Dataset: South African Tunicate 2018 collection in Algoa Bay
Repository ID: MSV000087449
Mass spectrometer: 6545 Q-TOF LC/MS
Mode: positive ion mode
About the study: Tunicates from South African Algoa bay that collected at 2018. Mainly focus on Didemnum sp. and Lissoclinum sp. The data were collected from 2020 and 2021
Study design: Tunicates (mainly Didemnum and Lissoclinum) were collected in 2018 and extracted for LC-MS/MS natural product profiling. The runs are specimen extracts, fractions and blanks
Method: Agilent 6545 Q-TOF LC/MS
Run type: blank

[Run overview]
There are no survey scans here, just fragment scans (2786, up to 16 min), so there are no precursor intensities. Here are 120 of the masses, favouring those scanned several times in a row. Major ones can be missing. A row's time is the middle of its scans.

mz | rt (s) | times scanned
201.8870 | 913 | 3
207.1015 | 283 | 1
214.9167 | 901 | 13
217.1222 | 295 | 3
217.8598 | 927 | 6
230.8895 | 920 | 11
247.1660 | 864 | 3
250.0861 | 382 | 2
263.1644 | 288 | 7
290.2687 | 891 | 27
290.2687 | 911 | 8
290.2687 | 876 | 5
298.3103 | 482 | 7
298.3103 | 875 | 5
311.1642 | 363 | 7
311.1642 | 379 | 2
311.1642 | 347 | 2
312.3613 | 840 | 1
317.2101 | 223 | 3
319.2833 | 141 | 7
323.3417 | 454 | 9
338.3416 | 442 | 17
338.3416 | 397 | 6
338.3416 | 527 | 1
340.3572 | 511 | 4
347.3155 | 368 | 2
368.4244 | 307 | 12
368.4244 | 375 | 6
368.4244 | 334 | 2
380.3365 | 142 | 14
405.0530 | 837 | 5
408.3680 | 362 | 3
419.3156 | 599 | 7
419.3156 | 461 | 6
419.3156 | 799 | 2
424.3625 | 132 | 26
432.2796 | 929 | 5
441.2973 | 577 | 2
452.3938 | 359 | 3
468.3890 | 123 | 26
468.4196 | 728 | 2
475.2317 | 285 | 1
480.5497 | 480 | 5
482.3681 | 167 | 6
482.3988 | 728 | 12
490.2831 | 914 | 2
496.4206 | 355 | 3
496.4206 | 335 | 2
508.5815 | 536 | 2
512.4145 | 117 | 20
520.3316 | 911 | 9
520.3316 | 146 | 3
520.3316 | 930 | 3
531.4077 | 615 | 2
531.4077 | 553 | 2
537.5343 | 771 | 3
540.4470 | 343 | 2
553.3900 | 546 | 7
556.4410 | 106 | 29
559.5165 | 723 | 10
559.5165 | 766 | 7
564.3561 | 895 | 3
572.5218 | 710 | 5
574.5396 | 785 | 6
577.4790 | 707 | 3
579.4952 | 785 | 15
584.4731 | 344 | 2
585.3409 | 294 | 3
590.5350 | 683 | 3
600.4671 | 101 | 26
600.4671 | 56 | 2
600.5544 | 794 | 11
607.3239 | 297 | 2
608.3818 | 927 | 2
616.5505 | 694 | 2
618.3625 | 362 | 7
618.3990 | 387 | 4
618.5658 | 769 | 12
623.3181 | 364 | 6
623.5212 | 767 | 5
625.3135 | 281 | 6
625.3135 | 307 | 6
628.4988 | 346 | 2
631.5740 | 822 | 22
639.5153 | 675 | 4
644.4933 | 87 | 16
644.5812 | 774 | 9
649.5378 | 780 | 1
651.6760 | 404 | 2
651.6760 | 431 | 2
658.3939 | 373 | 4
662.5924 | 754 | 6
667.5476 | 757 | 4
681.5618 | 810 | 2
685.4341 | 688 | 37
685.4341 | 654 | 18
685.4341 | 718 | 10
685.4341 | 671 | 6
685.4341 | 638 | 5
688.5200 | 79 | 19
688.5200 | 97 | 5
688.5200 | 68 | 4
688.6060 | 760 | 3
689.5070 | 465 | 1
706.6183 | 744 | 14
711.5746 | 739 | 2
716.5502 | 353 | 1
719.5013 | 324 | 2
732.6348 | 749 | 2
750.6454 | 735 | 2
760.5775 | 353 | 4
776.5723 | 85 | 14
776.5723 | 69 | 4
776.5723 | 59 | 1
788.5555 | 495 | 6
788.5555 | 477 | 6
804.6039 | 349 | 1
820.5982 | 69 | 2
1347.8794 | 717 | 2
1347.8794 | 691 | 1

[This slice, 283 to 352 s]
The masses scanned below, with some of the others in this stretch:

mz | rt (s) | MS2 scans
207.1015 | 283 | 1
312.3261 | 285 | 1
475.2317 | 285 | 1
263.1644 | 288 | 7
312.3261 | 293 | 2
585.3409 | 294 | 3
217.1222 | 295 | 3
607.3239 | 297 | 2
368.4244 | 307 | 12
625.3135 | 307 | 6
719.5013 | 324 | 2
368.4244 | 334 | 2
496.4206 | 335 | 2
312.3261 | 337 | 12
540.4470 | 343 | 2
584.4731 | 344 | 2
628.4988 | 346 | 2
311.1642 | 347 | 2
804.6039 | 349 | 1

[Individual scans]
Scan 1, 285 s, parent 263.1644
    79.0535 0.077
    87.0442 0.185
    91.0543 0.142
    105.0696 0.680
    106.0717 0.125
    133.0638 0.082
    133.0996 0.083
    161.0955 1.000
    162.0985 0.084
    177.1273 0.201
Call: Ion formula probably C16H23O3+.
Peak assignments: 79.0535 = C6H7+; 87.0442 = C4H7O2+; 91.0543 = C7H7+; 105.0696 = C8H9+; 133.0638 = C9H9O+; 161.0955 = C11H13O+; 177.1273 = C12H17O+

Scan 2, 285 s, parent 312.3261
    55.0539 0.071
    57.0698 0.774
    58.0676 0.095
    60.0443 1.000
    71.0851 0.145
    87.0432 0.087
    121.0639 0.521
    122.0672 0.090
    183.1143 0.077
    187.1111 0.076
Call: C20H42NO+; most likely C20H41NO as [M+H]+. No structure assigned.
Peak assignments: 55.0539 = C4H7+; 57.0698 = C4H9+; 60.0443 = C2H6NO+; 71.0851 = C5H11+

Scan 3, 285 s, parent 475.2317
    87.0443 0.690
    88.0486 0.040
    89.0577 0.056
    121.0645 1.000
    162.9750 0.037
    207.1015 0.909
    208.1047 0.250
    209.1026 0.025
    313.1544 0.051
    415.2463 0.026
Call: Ion formula probably C26H35O8+.
Chance of each structure for C26H34O8 [M+H]+: 23% Cc1cc(CCC(=O)OCCOCCOCCOC(=O)CCc2ccc(O)c(C)c2)ccc1O; 5% COc1ccc(CCC(=O)OCCOCCOCCOC(=O)CCc2ccc(OC)cc2)cc1 (in silico); 72% not listed
Peak assignments: 87.0443 = C4H7O2+; 121.0645 = C8H9O+; 207.1015 = C12H15O3+

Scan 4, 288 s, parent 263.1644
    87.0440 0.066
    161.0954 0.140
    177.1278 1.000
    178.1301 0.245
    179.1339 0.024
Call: The ion is C16H23O3+. Possibly formed in the source.
Peak assignments: 87.0440 = C4H7O2+; 161.0954 = C11H13O+; 177.1278 = C12H17O+

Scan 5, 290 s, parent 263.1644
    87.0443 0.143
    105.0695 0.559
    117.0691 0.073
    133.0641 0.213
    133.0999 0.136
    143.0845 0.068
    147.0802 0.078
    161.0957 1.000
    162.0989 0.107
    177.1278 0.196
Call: Ion formula probably C16H23O3+.
Peak assignments: 87.0443 = C4H7O2+; 105.0695 = C8H9+; 117.0691 = C9H9+; 133.0641 = C9H9O+; 143.0845 = C11H11+; 147.0802 = C10H11O+; 161.0957 = C11H13O+; 177.1278 = C12H17O+

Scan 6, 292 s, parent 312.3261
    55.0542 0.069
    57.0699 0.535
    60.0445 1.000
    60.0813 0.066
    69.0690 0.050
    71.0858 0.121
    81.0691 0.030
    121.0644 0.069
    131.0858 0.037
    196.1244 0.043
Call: C20H42NO+; most likely C20H41NO as [M+H]+. No structure assigned.
Chance of each structure for C20H41NO [M+H]+: 27% N-octadecylacetamide, CCCCCCCCCCCCCCCCCCNC(C)=O; 73% not listed
Peak assignments: 55.0542 = C4H7+; 57.0699 = C4H9+; 60.0445 = C2H6NO+; 60.0813 = C3H10N+; 69.0690 = C5H9+; 71.0858 = C5H11+

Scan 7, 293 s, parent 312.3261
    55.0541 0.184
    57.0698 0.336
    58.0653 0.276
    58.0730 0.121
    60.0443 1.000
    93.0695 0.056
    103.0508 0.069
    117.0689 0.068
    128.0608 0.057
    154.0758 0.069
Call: The ion is C20H42NO+.
Peak assignments: 55.0541 = C4H7+; 57.0698 = C4H9+; 58.0653 = C3H8N+; 60.0443 = C2H6NO+; 93.0695 = C7H9+

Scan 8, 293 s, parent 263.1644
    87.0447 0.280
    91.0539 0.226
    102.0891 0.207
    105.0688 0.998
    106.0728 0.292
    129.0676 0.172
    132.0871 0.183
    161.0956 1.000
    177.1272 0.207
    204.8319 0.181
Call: C16H23O3+; most likely C16H22O3 as [M+H]+. No structure assigned.

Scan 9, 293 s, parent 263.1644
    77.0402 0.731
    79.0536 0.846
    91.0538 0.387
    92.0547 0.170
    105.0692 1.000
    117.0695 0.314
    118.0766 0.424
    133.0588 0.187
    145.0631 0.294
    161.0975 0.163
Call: Ion formula probably C16H23O3+. A better scan would help confirm this.
Peak assignments: 79.0536 = C6H7+; 91.0538 = C7H7+; 105.0692 = C8H9+; 117.0695 = C9H9+; 118.0766 = C9H10+•

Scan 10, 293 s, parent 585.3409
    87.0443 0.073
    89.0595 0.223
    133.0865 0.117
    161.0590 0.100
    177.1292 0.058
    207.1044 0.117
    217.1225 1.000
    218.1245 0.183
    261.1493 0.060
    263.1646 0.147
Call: Ion formula probably C34H49O8+.
Chance of each structure for C34H48O8 [M+H]+: 19% Cc1cc(C=CC(=O)OCCOCCOCCOC(=O)CCc2cc(C)c(O)c(C(C)(C)C)c2)cc(C(C)(C)C)c1O (in silico); 81% not listed
Peak assignments: 87.0443 = C4H7O2+; 161.0590 = C10H9O2+; 217.1225 = C14H17O2+; 261.1493 = C16H21O3+; 263.1646 = C16H23O3+

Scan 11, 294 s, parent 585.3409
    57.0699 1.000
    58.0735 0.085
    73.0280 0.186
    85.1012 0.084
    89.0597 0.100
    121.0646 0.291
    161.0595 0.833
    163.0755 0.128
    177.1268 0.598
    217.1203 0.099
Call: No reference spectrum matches. Formula: undetermined. Low-mass fragments fit 89.0597 C4H9O2+, 85.1012 C6H13+, 73.0280 C3H5O2+, 57.0699 C4H9+.

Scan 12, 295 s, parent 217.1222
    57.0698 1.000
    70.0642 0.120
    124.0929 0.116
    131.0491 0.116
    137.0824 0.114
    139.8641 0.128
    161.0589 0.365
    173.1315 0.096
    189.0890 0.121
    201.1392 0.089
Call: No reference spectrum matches. Formula: undetermined. Precursor loses C4H8 to 161.0589. Low-mass fragments fit 173.1315 C13H17+, 70.0642 C4H8N+, 57.0698 C4H9+.

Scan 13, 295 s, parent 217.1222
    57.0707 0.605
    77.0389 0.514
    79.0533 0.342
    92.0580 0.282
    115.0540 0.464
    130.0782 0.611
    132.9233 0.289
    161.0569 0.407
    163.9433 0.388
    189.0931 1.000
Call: C14H17O2+; most likely C14H16O2 as [M+H]+. No structure assigned. Some main peaks are unassigned, so the spectrum may be mixed.

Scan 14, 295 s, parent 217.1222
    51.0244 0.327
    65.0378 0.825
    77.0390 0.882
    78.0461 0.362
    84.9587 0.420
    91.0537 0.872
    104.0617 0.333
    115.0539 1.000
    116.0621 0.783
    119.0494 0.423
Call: The ion is C14H17O2+.
Peak assignments: 65.0378 = C5H5+; 77.0390 = C6H5+; 78.0461 = C6H6+•; 91.0537 = C7H7+; 104.0617 = C8H8+•; 115.0539 = C9H7+; 116.0621 = C9H8+•; 119.0494 = C8H7O+

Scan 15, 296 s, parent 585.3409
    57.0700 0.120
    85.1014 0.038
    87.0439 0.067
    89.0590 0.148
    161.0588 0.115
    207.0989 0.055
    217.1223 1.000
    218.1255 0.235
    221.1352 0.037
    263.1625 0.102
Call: Ion formula probably C34H49O8+.
Chance of each structure for C34H48O8 [M+H]+: 19% Cc1cc(C=CC(=O)OCCOCCOCCOC(=O)CCc2cc(C)c(O)c(C(C)(C)C)c2)cc(C(C)(C)C)c1O (in silico); 81% not listed
Peak assignments: 57.0700 = C4H9+; 87.0439 = C4H7O2+; 161.0588 = C10H9O2+; 217.1223 = C14H17O2+

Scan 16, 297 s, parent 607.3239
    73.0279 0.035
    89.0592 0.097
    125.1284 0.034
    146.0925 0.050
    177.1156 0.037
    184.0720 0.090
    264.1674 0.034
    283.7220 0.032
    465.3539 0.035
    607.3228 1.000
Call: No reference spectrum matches. Formula: undetermined. Low-mass fragments fit 89.0592 C4H9O2+, 73.0279 C3H5O2+. Possible markers: 89.0592 (polyethylene glycol unit).

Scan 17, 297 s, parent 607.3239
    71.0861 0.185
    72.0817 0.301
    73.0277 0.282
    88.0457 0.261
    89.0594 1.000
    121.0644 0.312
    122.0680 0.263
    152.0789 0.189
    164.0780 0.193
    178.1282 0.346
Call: Ion formula probably C34H48NaO8+.

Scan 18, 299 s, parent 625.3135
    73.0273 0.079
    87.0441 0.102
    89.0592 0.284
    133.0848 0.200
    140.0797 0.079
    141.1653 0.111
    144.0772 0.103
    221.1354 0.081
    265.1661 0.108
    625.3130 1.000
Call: Ion formula probably C34H50KO8+. This ion alone may not settle the call.

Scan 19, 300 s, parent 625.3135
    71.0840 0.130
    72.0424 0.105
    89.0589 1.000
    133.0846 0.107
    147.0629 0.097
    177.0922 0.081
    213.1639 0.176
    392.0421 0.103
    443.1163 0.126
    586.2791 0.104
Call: Tentatively Cc1cc(CCC(=O)OCCOCCOCCOC(=O)CCc2cc(C)c(O)c(C(C)(C)C)c2)cc(C(C)(C)C)c1O (C34H50O8, [M+K]+). Class: Benzene and substituted derivatives. This ion alone may not settle the call.
Peak assignments: 213.1639 = C16H21+

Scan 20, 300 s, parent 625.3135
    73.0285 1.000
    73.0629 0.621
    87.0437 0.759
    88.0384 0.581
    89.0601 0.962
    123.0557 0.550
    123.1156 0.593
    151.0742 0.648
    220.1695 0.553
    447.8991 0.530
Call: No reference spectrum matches. Formula: undetermined. Low-mass fragments fit 89.0601 C4H9O2+, 88.0384 C3H6NO2+, 87.0437 C4H7O2+, 73.0285 C3H5O2+. Possible markers: 89.0601 (polyethylene glycol unit).

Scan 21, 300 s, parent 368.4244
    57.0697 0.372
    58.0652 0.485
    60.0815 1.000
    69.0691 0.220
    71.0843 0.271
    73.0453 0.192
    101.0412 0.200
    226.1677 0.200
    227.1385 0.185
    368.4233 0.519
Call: The ion is C25H54N+. Class: Organonitrogen compounds.
Peak assignments: 57.0697 = C4H9+; 58.0652 = C3H8N+; 60.0815 = C3H10N+; 69.0691 = C5H9+; 368.4233 = C25H54N+ (precursor)

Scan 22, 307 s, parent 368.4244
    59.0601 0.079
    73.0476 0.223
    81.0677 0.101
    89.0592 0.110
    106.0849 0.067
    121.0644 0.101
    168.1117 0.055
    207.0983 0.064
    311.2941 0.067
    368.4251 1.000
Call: The ion is C25H54N+. A better scan would help confirm this.

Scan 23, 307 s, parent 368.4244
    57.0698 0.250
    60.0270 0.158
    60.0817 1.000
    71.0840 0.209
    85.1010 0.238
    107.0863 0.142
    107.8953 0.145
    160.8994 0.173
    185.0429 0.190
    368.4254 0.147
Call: The ion is C25H54N+. Class: Organonitrogen compounds.
Peak assignments: 57.0698 = C4H9+; 60.0817 = C3H10N+; 85.1010 = C6H13+; 368.4254 = C25H54N+ (precursor)

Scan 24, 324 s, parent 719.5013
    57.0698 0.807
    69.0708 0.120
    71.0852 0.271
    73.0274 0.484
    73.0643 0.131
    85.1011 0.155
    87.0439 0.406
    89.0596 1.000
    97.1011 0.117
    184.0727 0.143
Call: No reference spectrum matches. Formula: undetermined. Low-mass fragments fit 97.1011 C7H13+, 89.0596 C4H9O2+, 87.0439 C4H7O2+, 85.1011 C6H13+, 71.0852 C5H11+, 57.0698 C4H9+. Possible markers: 89.0596 (polyethylene glycol unit).

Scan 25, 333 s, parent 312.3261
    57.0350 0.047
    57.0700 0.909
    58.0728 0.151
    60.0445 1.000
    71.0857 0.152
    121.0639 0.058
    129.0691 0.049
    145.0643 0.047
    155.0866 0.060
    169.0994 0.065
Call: C20H42NO+; most likely C20H41NO as [M+H]+. No structure assigned.
Chance of each structure for C20H41NO [M+H]+: 27% N-octadecylacetamide, CCCCCCCCCCCCCCCCCCNC(C)=O; 73% not listed
Peak assignments: 57.0700 = C4H9+; 60.0445 = C2H6NO+; 71.0857 = C5H11+

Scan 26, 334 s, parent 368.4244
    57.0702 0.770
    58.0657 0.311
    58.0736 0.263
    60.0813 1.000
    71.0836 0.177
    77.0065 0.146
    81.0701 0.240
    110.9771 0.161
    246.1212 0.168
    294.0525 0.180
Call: The ion is C25H54N+. Class: Organonitrogen compounds.
Peak assignments: 57.0702 = C4H9+; 58.0657 = C3H8N+; 60.0813 = C3H10N+

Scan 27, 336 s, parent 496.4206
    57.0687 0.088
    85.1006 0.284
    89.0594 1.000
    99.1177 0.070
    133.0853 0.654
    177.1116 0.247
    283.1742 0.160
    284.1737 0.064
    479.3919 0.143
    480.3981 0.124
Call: [M+NH4]+ of C26H54O7; a weak lead is 3,6,9,12,15,18-Hexaoxadotriacontan-1-ol, CCCCCCCCCCCCCCOCCOCCOCCOCCOCCOCCO or something close to it. Class: Organooxygen compounds.
Peak assignments: 85.1006 = C6H13+; 99.1177 = C7H15+; 283.1742 = C12H27O7+; 479.3919 = C26H55O7+

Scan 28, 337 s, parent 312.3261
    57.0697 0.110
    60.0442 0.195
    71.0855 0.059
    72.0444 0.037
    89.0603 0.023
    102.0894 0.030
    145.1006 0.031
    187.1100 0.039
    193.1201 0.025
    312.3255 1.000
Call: The ion is C20H42NO+.
Chance of each structure for C20H41NO [M+H]+: 18% N-octadecylacetamide, CCCCCCCCCCCCCCCCCCNC(C)=O; 82% not listed
Peak assignments: 57.0697 = C4H9+; 60.0442 = C2H6NO+; 71.0855 = C5H11+; 72.0444 = C3H6NO+; 312.3255 = C20H42NO+ (precursor)

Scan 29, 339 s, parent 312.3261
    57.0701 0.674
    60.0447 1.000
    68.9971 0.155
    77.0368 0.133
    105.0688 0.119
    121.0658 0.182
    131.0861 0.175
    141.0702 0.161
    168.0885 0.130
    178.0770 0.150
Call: The ion is C20H42NO+.
Peak assignments: 57.0701 = C4H9+; 60.0447 = C2H6NO+

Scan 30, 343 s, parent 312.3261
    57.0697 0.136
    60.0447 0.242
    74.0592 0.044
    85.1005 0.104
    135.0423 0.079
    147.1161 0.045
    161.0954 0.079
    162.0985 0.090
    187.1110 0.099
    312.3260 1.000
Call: The ion is C20H42NO+.

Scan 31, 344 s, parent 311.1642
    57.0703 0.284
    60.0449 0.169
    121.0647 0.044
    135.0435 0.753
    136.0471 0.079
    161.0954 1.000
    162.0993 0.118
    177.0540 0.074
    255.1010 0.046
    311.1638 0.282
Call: Best structure, with high confidence: Avobenzone, COc1ccc(C(=O)CC(=O)c2ccc(C(C)(C)C)cc2)cc1 (C20H22O3, [M+H]+). Class: Linear 1,3-diarylpropanoids.
Chance of each structure for C20H22O3 [M+H]+: 94% Avobenzone, COc1ccc(C(=O)CC(=O)c2ccc(C(C)(C)C)cc2)cc1; 6% not listed
Peak assignments: 57.0703 = C4H9+ (*C(C)(C)C); 121.0647 = C8H9O+; 135.0435 = C8H7O2+ methylenedioxybenzyl or methoxybenzoyl; 161.0954 = C11H13O+ (*C(=O)c1ccc(C(C)(C)C)cc1); 177.0540 = C10H9O3+ (*C(=O)CC(=O)c1ccc(OC)cc1); 255.1010 = C16H15O3+ (*c1ccc(C(=O)CC(=O)c2ccc(OC)cc2)cc1); 311.1638 = C20H23O3+ (precursor)

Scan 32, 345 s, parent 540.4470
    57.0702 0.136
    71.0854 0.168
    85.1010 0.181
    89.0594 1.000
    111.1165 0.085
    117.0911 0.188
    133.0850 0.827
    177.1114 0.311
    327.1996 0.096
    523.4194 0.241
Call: [M+NH4]+ of C28H58O8; a weak lead is CCCCCCCCCCCCCCOCCOCCOCCOCCOCCOCCOCCO or something close to it. Class: Organooxygen compounds.
Chance of each structure for C28H58O8 [M+NH4]+: 31% CCCCCCCCCCCCCCOCCOCCOCCOCCOCCOCCOCCO; 69% not listed
Peak assignments: 57.0702 = C4H9+; 71.0854 = C5H11+; 85.1010 = C6H13+; 111.1165 = C8H15+; 117.0911 = C6H13O2+; 327.1996 = C14H31O8+; 523.4194 = C28H59O8+

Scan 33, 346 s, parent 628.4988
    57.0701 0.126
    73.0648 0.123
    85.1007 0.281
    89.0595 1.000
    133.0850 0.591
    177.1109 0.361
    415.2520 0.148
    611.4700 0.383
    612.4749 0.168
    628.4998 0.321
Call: C32H70NO10+; most likely C32H66O10 as [M+NH4]+. No structure assigned. Class: Organooxygen compounds.
Chance of each structure for C32H66O10 [M+NH4]+: 50% CCCCCCCCCCCCCCOCCOCCOCCOCCOCCOCCOCCOCCOCCO; 50% not listed
Peak assignments: 57.0701 = C4H9+; 73.0648 = C4H9O+; 85.1007 = C6H13+; 89.0595 = C4H9O2+; 133.0850 = C6H13O3+; 415.2520 = C18H39O10+; 611.4700 = C32H67O10+; 628.4998 = C32H70NO10+ (precursor)

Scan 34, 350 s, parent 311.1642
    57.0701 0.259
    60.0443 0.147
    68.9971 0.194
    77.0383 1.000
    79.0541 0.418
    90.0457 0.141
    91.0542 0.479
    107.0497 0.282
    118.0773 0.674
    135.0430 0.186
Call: The ion is C20H23O3+. Class: Linear 1,3-diarylpropanoids.
Peak assignments: 57.0701 = C4H9+; 68.9971 = C3HO2+; 77.0383 = C6H5+; 79.0541 = C6H7+; 90.0457 = C7H6+•; 91.0542 = C7H7+; 107.0497 = C7H7O+; 118.0773 = C9H10+•; 135.0430 = C8H7O2+

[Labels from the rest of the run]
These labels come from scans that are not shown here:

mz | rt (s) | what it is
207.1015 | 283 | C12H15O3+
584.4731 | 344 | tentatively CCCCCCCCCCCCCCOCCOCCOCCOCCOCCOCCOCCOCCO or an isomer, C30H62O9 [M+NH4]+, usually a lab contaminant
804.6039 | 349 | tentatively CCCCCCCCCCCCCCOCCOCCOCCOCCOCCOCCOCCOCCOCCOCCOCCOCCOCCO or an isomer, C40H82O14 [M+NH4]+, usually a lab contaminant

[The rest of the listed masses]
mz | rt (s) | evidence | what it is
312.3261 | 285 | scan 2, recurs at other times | probably C20H41NO [M+H]+ (perhaps background, or a peak's tail)
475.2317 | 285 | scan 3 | tentatively C26H35O8+
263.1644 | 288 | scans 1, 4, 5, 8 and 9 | probably C16H22O3 [M+H]+
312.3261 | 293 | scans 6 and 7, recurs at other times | probably C20H41NO [M+H]+ (perhaps background, or a peak's tail)
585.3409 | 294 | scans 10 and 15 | tentatively C34H49O8+
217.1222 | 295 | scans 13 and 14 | probably C14H16O2 [M+H]+ (the spectrum may be mixed)
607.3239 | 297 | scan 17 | tentatively C34H48NaO8+
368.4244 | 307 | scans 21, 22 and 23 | C25H54N+
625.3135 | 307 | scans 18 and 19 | tentatively Cc1cc(CCC(=O)OCCOCCOCCOC(=O)CCc2cc(C)c(O)c(C(C)(C)C)c2)cc(C(C)(C)C)c1O, C34H50O8 [M+K]+, usually a lab contaminant
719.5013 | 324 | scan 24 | not assigned
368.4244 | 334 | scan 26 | C25H54N+
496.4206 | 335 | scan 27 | tentatively 3,6,9,12,15,18-Hexaoxadotriacontan-1-ol or an isomer, C26H54O7 [M+NH4]+, usually a lab contaminant
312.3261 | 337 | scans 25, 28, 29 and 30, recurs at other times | probably C20H41NO [M+H]+ (perhaps background, or a peak's tail)
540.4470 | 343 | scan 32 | tentatively CCCCCCCCCCCCCCOCCOCCOCCOCCOCCOCCOCCO or an isomer, C28H58O8 [M+NH4]+, usually a lab contaminant
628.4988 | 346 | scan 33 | probably C32H66O10 [M+NH4]+, in a PEG-type series, so probably a contaminant
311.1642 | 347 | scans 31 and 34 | Avobenzone, C20H22O3 [M+H]+